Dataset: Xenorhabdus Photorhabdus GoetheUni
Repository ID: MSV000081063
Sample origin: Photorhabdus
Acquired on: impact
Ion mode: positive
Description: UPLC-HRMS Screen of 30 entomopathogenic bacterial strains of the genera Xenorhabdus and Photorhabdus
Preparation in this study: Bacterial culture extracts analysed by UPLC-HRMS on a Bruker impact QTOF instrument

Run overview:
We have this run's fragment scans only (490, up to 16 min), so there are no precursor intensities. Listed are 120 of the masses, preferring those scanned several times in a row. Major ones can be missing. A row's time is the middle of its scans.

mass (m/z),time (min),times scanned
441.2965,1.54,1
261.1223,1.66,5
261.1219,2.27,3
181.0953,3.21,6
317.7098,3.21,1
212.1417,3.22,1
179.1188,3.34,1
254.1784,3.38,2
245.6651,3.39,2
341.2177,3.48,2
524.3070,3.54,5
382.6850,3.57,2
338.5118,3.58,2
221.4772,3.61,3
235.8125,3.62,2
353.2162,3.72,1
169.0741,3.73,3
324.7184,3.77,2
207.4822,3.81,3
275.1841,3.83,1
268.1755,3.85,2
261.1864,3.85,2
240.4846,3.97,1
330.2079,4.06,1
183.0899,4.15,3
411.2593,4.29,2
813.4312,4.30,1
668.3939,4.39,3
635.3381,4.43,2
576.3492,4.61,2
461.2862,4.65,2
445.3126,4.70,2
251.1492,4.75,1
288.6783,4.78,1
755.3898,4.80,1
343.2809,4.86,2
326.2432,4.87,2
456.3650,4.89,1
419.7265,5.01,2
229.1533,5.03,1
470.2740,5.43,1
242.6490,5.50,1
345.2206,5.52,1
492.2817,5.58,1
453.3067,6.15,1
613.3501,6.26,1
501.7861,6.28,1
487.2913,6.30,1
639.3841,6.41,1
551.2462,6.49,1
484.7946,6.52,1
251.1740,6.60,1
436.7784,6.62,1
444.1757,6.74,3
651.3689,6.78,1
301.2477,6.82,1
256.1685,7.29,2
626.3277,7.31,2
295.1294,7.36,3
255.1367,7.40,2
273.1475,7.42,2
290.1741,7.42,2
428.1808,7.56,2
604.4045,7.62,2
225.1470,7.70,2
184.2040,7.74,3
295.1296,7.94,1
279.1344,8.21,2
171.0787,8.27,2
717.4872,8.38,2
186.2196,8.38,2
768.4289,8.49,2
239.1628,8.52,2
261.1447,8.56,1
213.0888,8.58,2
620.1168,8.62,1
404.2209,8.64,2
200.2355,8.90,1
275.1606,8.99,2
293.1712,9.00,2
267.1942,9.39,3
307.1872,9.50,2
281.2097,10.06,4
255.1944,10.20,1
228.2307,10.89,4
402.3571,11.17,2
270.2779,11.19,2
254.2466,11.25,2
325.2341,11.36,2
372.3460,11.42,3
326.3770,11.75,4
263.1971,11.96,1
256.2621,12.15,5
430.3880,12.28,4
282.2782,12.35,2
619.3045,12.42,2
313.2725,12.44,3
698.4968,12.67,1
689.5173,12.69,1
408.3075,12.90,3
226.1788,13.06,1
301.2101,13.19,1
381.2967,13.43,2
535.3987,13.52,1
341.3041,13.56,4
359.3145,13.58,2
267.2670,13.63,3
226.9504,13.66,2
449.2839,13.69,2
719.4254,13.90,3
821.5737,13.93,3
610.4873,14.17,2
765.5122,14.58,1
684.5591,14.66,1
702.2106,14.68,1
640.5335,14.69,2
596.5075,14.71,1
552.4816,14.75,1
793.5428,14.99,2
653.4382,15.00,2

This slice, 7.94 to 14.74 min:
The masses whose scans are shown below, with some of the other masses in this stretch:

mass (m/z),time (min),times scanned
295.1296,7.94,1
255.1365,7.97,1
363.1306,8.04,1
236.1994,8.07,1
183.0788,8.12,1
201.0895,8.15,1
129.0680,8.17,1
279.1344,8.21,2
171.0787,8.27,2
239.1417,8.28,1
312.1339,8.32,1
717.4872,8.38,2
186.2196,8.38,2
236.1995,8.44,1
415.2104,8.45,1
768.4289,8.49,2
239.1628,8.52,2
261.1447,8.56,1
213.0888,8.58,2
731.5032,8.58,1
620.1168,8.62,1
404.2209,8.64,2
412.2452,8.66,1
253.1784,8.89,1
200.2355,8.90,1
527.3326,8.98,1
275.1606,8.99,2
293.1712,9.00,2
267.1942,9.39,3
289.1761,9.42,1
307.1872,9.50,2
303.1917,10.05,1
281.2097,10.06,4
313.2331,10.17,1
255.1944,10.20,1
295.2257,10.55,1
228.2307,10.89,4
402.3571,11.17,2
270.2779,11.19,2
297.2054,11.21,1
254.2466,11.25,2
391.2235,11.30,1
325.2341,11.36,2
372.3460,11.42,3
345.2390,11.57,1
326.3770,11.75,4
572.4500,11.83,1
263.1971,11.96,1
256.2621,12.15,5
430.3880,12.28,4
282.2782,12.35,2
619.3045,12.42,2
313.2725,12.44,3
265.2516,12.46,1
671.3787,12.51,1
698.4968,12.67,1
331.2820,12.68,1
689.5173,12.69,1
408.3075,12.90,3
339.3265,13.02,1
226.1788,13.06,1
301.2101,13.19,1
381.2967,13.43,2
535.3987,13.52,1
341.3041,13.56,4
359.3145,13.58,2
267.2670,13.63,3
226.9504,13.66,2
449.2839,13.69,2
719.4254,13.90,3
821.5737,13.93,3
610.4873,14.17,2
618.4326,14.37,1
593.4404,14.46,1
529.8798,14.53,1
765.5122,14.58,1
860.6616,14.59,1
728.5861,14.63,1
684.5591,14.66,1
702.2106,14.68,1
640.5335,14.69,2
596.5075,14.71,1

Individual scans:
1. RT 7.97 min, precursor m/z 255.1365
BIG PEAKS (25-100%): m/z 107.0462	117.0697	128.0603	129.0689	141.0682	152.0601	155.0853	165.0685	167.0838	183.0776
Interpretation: Composition C17H19O2+; not identified further. (p = 1.00).
Peaks: 117.0697: C9H9+ | 129.0689: C10H9+ | 141.0682: C11H9+ | 155.0853: C12H11+ | 165.0685: C13H9+ | 167.0838: C13H11+ | 183.0776: C13H11O+

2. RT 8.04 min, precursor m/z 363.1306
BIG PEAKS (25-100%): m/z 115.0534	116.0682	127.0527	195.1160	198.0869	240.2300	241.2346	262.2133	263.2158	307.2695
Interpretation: Low-mass fragments fit 116.0682 C5H10NO2+. No formula scored well. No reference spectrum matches.

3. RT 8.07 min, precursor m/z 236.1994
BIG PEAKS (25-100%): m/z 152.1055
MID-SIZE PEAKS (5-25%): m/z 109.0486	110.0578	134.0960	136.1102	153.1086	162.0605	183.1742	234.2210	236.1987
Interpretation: Tentative composition C15H26NO+. (p = 0.66).
Peaks: 110.0578: C6H8NO+ | 134.0960: C9H12N+ | 136.1102: C9H14N+ | 152.1055: C9H14NO+ | 183.1742: C12H23O+ | 236.1987: precursor

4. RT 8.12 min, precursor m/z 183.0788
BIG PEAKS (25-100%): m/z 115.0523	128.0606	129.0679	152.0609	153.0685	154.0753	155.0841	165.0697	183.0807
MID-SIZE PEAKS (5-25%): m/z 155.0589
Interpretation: Composition C13H11O+; not identified further. (p = 0.99).
Peaks: 115.0523: C9H7+ | 129.0679: C10H9+ | 153.0685: C12H9+ | 155.0841: C12H11+ | 165.0697: C13H9+ | 183.0807: precursor

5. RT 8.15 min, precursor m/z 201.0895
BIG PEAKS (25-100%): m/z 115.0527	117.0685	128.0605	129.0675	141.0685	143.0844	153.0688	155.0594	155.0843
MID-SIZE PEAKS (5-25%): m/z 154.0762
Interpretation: Composition C13H13O2+; not identified further. This ion alone may not settle the call. (p = 0.95).
Peaks: 115.0527: C9H7+ | 117.0685: C9H9+ | 129.0675: C10H9+ | 141.0685: C11H9+ | 143.0844: C11H11+ | 153.0688: C12H9+ | 155.0843: C12H11+

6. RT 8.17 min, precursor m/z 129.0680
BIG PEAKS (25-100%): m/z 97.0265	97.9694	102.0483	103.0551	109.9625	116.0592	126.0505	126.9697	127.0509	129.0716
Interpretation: Tentative composition C10H9+. Possibly formed in the source.

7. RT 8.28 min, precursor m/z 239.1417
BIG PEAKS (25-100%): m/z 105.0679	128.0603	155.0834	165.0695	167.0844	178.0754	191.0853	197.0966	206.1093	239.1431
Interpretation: Tentative composition C17H19O+. (p = 0.82).
Peaks: 105.0679: C8H9+ | 155.0834: C12H11+ | 165.0695: C13H9+ | 167.0844: C13H11+ | 191.0853: C15H11+ | 197.0966: C14H13O+ | 239.1431: precursor

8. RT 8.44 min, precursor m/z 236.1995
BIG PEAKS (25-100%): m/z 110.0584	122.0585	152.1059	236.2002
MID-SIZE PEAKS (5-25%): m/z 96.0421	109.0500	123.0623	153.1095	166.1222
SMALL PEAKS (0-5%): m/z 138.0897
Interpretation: C15H26NO+; most likely C15H25NO as [M+H]+. No structure assigned. (p = 0.97).
Peaks: 96.0421: C5H6NO+ | 110.0584: C6H8NO+ | 122.0585: C7H8NO+ | 152.1059: C9H14NO+ | 166.1222: C10H16NO+ | 236.2002: precursor

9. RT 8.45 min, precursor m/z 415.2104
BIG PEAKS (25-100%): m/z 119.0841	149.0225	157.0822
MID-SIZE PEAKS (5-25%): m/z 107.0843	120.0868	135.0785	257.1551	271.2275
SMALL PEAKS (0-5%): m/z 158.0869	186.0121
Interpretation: C24H31O6+; most likely C24H30O6 as [M+H]+. No structure assigned. (p = 0.80).
Peaks: 107.0843: C8H11+ | 119.0841: C9H11+ | 135.0785: C9H11O+ | 149.0225: C8H5O3+

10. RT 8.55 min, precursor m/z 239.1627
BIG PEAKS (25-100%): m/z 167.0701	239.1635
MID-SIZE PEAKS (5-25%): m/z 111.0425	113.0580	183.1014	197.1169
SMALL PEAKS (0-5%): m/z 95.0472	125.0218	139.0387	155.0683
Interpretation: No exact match. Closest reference: Photopyrone A, CCCCCCc1c(O)cc(CC(C)C)oc1=O ([M+H]+ 253.1798), shifted by -14.0157 (-CH2). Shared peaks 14, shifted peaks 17. Formula C14H22O3, [M+H]+. Probably one CH2 fewer (demethylated form or lower homolog); the site is not known. The scaffold is a hypothesis.
Peaks: 95.0472: C6H7O+ | 111.0425: C6H7O2+ | 113.0580: C6H9O2+ | 125.0218: C6H5O3+ | 139.0387: C7H7O3+ | 155.0683: C8H11O3+ | 167.0701: C9H11O3+ | 183.1014: C10H15O3+ | 197.1169: C11H17O3+ | 239.1635: precursor

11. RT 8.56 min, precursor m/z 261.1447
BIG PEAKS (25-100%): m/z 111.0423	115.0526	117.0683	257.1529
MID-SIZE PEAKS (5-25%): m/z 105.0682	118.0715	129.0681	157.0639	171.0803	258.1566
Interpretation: Appears at about the same time as scan 10, and the two masses fit one molecule, C14H22O3, as [M+H]+ there and [M+Na]+ here. The ion is then C14H22NaO3+.

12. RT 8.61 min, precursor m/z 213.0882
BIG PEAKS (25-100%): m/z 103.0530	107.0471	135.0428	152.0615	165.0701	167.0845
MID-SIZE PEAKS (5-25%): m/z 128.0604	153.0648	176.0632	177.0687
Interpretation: Composition C14H13O2+; not identified further. (p = 0.92).
Peaks: 103.0530: C8H7+ | 107.0471: C7H7O+ | 135.0428: C8H7O2+ | 165.0701: C13H9+ | 167.0845: C13H11+ | 177.0687: C14H9+

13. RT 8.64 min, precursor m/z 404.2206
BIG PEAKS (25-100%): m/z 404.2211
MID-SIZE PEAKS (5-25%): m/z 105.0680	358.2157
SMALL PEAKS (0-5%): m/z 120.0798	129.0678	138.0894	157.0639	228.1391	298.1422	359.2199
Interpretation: C26H30NO3+; most likely C26H29NO3 as [M+H]+. No structure assigned. (p = 0.94).
Peaks: 105.0680: C8H9+ | 120.0798: C8H10N+ | 129.0678: C10H9+ | 138.0894: C8H12NO+ | 157.0639: C11H9O+ | 298.1422: C18H20NO3+ | 358.2157: C25H28NO+ | 404.2211: precursor

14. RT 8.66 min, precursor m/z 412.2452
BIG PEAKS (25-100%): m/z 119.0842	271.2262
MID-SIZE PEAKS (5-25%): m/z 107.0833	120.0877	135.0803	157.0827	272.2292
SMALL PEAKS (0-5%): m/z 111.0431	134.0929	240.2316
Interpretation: Level 3: LPE 13:0 | C18H38NO7P | [M+H]+.
Peaks: 107.0833: C8H11+ | 119.0842: C9H11+ | 135.0803: C9H11O+ | 240.2316: C15H30NO+ | 271.2262: C16H31O3+

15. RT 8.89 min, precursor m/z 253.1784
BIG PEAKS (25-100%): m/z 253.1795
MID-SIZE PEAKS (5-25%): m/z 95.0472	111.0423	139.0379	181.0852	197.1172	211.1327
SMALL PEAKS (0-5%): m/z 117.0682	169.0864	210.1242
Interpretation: C15H25O3+; most likely C15H24O3 as [M+H]+. No structure assigned. (p = 1.00). Likely class: Pyrans.
Peaks: 95.0472: C6H7O+ | 111.0423: C6H7O2+ | 117.0682: C9H9+ | 139.0379: C7H7O3+ | 181.0852: C10H13O3+ | 197.1172: C11H17O3+ | 211.1327: C12H19O3+ | 253.1795: precursor

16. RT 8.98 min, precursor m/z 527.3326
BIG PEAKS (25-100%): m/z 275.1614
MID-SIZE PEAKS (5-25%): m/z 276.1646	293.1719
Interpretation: Composition C30H48NaO6+; not identified further. (p = 0.99)

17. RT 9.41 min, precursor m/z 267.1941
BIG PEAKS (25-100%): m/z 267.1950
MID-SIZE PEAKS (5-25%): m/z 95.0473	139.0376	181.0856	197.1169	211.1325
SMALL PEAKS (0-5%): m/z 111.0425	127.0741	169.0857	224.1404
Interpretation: Composition C16H27O3+; not identified further. (p = 1.00).
Peaks: 95.0473: C6H7O+ | 111.0425: C6H7O2+ | 127.0741: C7H11O2+ | 139.0376: C7H7O3+ | 169.0857: C9H13O3+ | 181.0856: C10H13O3+ | 197.1169: C11H17O3+ | 211.1325: C12H19O3+ | 267.1950: precursor

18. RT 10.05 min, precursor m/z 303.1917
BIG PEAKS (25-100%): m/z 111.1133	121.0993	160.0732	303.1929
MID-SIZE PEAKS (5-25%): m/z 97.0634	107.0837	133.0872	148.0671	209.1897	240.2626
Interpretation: Composition C17H28NaO3+; not identified further. This ion alone may not settle the call. Much of the strong signal is not assigned to this ion.

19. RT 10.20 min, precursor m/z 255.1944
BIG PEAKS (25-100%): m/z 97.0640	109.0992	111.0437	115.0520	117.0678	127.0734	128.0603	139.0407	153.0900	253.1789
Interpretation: Tentative composition C15H27O3+. (p = 0.83).
Peaks: 97.0640: C6H9O+ | 109.0992: C8H13+ | 111.0437: C6H7O2+ | 115.0520: C9H7+ | 117.0678: C9H9+ | 127.0734: C7H11O2+ | 153.0900: C9H13O2+

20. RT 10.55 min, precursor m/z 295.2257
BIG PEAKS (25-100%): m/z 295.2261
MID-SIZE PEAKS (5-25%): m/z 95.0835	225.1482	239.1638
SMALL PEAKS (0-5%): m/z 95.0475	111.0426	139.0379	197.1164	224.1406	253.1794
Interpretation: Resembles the [M+H]+ spectrum of Photopyrone C (CCCCCCCCc1c(O)cc(CC(C)C)oc1=O, m/z 281.2111); the precursor differs by +CH2. 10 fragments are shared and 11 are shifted. Formula C18H30O3, [M+H]+. Reads as one more CH2 (methylated form or homolog). The link is tentative.
Peaks: 95.0475: C6H7O+ | 95.0835: C7H11+ | 111.0426: C6H7O2+ | 139.0379: C7H7O3+ | 197.1164: C11H17O3+ | 225.1482: C13H21O3+ | 239.1638: C14H23O3+ | 253.1794: C15H25O3+ | 295.2261: precursor

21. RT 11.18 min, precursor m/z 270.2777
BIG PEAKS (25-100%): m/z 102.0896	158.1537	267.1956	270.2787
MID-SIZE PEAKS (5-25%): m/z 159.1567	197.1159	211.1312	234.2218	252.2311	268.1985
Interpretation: C17H36NO+; most likely C17H35NO as [M+H]+. No structure assigned. (p = 0.94).
Peaks: 102.0896: C5H12NO+ | 158.1537: C9H20NO+ | 270.2787: precursor
Structure candidates for C17H35NO [M+H]+, most likely first: 0.24 N-octylnonanamide, CCCCCCCCNC(=O)CCCCCCCC | 0.04 N-(2-ethylhexyl)-3,5,5-trimethylhexanamide, CCCCC(CC)CNC(=O)CC(C)CC(C)(C)C | 0.03 7-methyl-N-octyloctanamide, CCCCCCCCNC(=O)CCCCCC(C)C | 0.69 not listed

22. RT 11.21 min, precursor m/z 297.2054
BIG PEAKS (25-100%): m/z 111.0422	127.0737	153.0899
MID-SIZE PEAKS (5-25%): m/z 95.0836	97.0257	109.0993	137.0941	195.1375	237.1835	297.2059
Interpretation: Composition C17H29O4+; not identified further. (p = 0.97).
Peaks: 95.0836: C7H11+ | 109.0993: C8H13+ | 111.0422: C6H7O2+ | 127.0737: C7H11O2+ | 137.0941: C9H13O+ | 153.0899: C9H13O2+ | 195.1375: C12H19O2+ | 237.1835: C15H25O2+ | 297.2059: precursor

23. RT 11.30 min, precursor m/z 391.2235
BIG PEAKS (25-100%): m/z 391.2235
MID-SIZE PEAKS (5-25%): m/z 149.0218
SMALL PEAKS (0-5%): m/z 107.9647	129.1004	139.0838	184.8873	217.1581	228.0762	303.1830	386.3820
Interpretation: No formula scored well. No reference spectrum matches.

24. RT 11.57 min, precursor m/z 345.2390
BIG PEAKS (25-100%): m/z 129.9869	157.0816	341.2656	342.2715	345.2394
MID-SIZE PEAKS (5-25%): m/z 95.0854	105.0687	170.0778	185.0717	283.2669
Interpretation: Low-mass fragments fit 95.0854 C7H11+. No formula scored well. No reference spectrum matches.

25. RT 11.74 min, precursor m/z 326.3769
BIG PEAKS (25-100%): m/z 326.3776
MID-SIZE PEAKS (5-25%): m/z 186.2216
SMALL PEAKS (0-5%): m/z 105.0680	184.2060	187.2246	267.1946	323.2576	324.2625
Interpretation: Didecyl-dimethylammonium, CCCCCCCCCC[N+](C)(C)CCCCCCCCCC or a close isomer (C22H48N, [M]+). (p = 0.94). Likely class: Organonitrogen compounds.
Peaks: 184.2060: C12H26N+ | 186.2216: C12H28N+ | 326.3776: precursor

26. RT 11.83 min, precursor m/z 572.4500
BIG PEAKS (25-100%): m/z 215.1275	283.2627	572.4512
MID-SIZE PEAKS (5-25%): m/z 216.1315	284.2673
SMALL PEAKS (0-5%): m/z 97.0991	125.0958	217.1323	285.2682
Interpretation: Tentative composition C32H62NO7+. (p = 0.67).
Peaks: 215.1275: C11H19O4+ | 283.2627: C18H35O2+ | 572.4512: precursor
Structure candidates for C32H62NO7 [M]+, most likely first: 0.14 CCCCCCCCCCCCCCCC(=O)OCC[N+](C)(CCO)CCOC(=O)CCCCCCCC(=O)O (in silico) | 0.86 not listed

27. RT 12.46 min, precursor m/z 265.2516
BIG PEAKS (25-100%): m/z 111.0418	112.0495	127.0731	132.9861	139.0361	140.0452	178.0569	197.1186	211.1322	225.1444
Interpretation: Tentative composition C18H33O+. This ion alone may not settle the call. Much of the strong signal is not assigned to this ion.

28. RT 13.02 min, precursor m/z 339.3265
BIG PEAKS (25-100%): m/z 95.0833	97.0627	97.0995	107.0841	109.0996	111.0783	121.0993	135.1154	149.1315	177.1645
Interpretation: Composition C22H43O2+; not identified further. (p = 1.00).
Peaks: 95.0833: C7H11+ | 97.0627: C6H9O+ | 97.0995: C7H13+ | 107.0841: C8H11+ | 109.0996: C8H13+ | 111.0783: C7H11O+ | 121.0993: C9H13+ | 135.1154: C10H15+ | 149.1315: C11H17+

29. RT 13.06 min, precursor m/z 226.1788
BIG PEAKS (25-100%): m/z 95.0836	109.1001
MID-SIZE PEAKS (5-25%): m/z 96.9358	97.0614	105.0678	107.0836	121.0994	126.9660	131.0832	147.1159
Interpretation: Composition C13H24NO2+; not identified further. (p = 0.99).
Peaks: 95.0836: C7H11+ | 105.0678: C8H9+ | 107.0836: C8H11+ | 109.1001: C8H13+ | 121.0994: C9H13+ | 131.0832: C10H11+ | 147.1159: C11H15+

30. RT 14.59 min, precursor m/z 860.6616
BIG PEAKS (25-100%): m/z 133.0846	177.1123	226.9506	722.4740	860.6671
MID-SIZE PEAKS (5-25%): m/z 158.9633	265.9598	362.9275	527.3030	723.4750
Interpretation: No formula scored well. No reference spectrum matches.

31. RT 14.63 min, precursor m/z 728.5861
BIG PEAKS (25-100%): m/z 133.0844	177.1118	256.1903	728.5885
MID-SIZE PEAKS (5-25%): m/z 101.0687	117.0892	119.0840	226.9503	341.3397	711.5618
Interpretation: Tentative composition C38H82NO11+. (p = 0.75).
Peaks: 117.0892: C6H13O2+ | 119.0840: C9H11+ | 256.1903: C14H26NO3+ | 341.3397: C22H45O2+ | 711.5618: C38H79O11+ | 728.5885: precursor

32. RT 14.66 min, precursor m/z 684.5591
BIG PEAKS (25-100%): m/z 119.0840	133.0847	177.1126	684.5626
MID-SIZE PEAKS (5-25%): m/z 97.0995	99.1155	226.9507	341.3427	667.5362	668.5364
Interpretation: Composition C36H78NO10+; not identified further. (p = 0.93). Likely class: Organooxygen compounds.
Peaks: 97.0995: C7H13+ | 99.1155: C7H15+ | 119.0840: C9H11+ | 667.5362: C36H75O10+ | 684.5626: precursor

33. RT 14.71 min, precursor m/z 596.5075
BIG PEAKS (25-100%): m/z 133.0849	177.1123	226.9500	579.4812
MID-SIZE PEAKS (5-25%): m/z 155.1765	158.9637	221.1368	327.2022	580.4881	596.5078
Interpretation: C32H70NO8+; most likely C32H66O8 as [M+NH4]+. No structure assigned. (p = 0.94).
Peaks: 155.1765: C11H23+ | 579.4812: C32H67O8+ | 596.5078: precursor
Structure candidates for C32H66O8 [M+NH4]+, most likely first: 0.52 CCCCCCCCCCCCCCCCCCOCCOCCOCCOCCOCCOCCOCCO | 0.48 not listed

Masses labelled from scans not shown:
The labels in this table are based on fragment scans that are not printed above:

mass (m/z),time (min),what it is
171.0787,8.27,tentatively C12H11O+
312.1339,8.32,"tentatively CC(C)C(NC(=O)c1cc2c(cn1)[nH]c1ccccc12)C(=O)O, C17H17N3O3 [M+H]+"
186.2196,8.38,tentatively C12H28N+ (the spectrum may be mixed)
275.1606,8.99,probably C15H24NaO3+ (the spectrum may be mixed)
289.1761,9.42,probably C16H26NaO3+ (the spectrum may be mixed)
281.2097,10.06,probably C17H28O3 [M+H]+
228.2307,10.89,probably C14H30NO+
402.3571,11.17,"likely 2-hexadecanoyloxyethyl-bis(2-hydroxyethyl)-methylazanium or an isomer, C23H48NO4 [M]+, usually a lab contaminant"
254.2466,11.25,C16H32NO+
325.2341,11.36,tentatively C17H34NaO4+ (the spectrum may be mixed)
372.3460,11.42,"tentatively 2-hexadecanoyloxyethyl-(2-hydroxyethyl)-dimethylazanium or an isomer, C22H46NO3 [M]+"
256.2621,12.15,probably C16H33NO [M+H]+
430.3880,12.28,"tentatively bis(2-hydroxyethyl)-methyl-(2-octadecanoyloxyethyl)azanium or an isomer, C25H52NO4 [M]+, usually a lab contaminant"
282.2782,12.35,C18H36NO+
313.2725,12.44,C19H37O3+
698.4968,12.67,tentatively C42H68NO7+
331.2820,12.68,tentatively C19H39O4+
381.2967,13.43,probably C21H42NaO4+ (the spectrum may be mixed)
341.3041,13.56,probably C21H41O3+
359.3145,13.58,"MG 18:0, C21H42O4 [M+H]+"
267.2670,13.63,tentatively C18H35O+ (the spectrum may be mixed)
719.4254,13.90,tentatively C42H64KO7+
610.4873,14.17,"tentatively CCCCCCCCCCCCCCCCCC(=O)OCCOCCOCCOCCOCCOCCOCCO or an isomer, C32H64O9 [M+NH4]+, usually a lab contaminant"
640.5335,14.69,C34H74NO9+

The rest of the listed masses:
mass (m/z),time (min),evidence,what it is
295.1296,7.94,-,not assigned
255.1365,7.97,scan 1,C17H19O2+
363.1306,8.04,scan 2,not assigned
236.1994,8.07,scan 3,tentatively C15H26NO+
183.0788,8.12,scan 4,C13H11O+
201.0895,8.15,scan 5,probably C13H13O2+
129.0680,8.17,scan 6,tentatively C10H9+
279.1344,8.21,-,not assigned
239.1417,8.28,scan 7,tentatively C17H19O+
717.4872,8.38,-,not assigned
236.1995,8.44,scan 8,probably C15H25NO [M+H]+
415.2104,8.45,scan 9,probably C24H30O6 [M+H]+
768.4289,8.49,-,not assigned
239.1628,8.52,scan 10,probably C14H22O3 [M+H]+
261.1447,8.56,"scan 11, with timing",probably [M+Na]+ of the molecule that gives 239.1628 (C14H22O3)
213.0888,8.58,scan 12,C14H13O2+
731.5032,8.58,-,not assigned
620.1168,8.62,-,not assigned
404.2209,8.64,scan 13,probably C26H29NO3 [M+H]+
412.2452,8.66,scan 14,"LPE 13:0, C18H38NO7P [M+H]+"
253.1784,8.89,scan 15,probably C15H24O3 [M+H]+
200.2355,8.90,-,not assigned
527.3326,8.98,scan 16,C30H48NaO6+
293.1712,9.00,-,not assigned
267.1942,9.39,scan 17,C16H27O3+
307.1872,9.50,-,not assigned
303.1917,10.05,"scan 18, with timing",probably [M+Na]+ of the molecule that gives 281.2097 (C17H28O3)
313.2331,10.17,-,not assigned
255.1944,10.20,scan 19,tentatively C15H27O3+
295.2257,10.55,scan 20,probably C18H30O3 [M+H]+
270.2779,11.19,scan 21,probably C17H35NO [M+H]+
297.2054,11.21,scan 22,C17H29O4+
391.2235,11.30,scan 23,not assigned
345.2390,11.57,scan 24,not assigned
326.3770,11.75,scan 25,"Didecyl-dimethylammonium or an isomer, C22H48N [M]+, usually a lab contaminant"
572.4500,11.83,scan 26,tentatively C32H62NO7+
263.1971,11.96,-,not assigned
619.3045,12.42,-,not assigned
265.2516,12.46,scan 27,tentatively C18H33O+ (the spectrum may be mixed)
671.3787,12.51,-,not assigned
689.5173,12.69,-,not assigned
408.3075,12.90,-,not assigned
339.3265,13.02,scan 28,C22H43O2+
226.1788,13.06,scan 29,C13H24NO2+
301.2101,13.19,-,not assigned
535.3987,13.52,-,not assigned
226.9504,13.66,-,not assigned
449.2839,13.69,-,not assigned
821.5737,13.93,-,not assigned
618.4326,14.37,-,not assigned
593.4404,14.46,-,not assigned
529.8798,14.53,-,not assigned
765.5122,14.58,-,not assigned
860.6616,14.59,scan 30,not assigned
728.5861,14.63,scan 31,tentatively C38H82NO11+
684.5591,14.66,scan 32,C36H78NO10+
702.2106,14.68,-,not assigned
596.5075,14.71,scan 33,probably C32H66O8 [M+NH4]+

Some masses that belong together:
- At 8.52 min, 2 masses probably come from one molecule, C14H22O3: 239.1628 [M+H]+ and 261.1447 [M+Na]+.
- At 10.06 min, 2 masses probably come from one molecule, C17H28O3: 281.2097 [M+H]+ and 303.1917 [M+Na]+.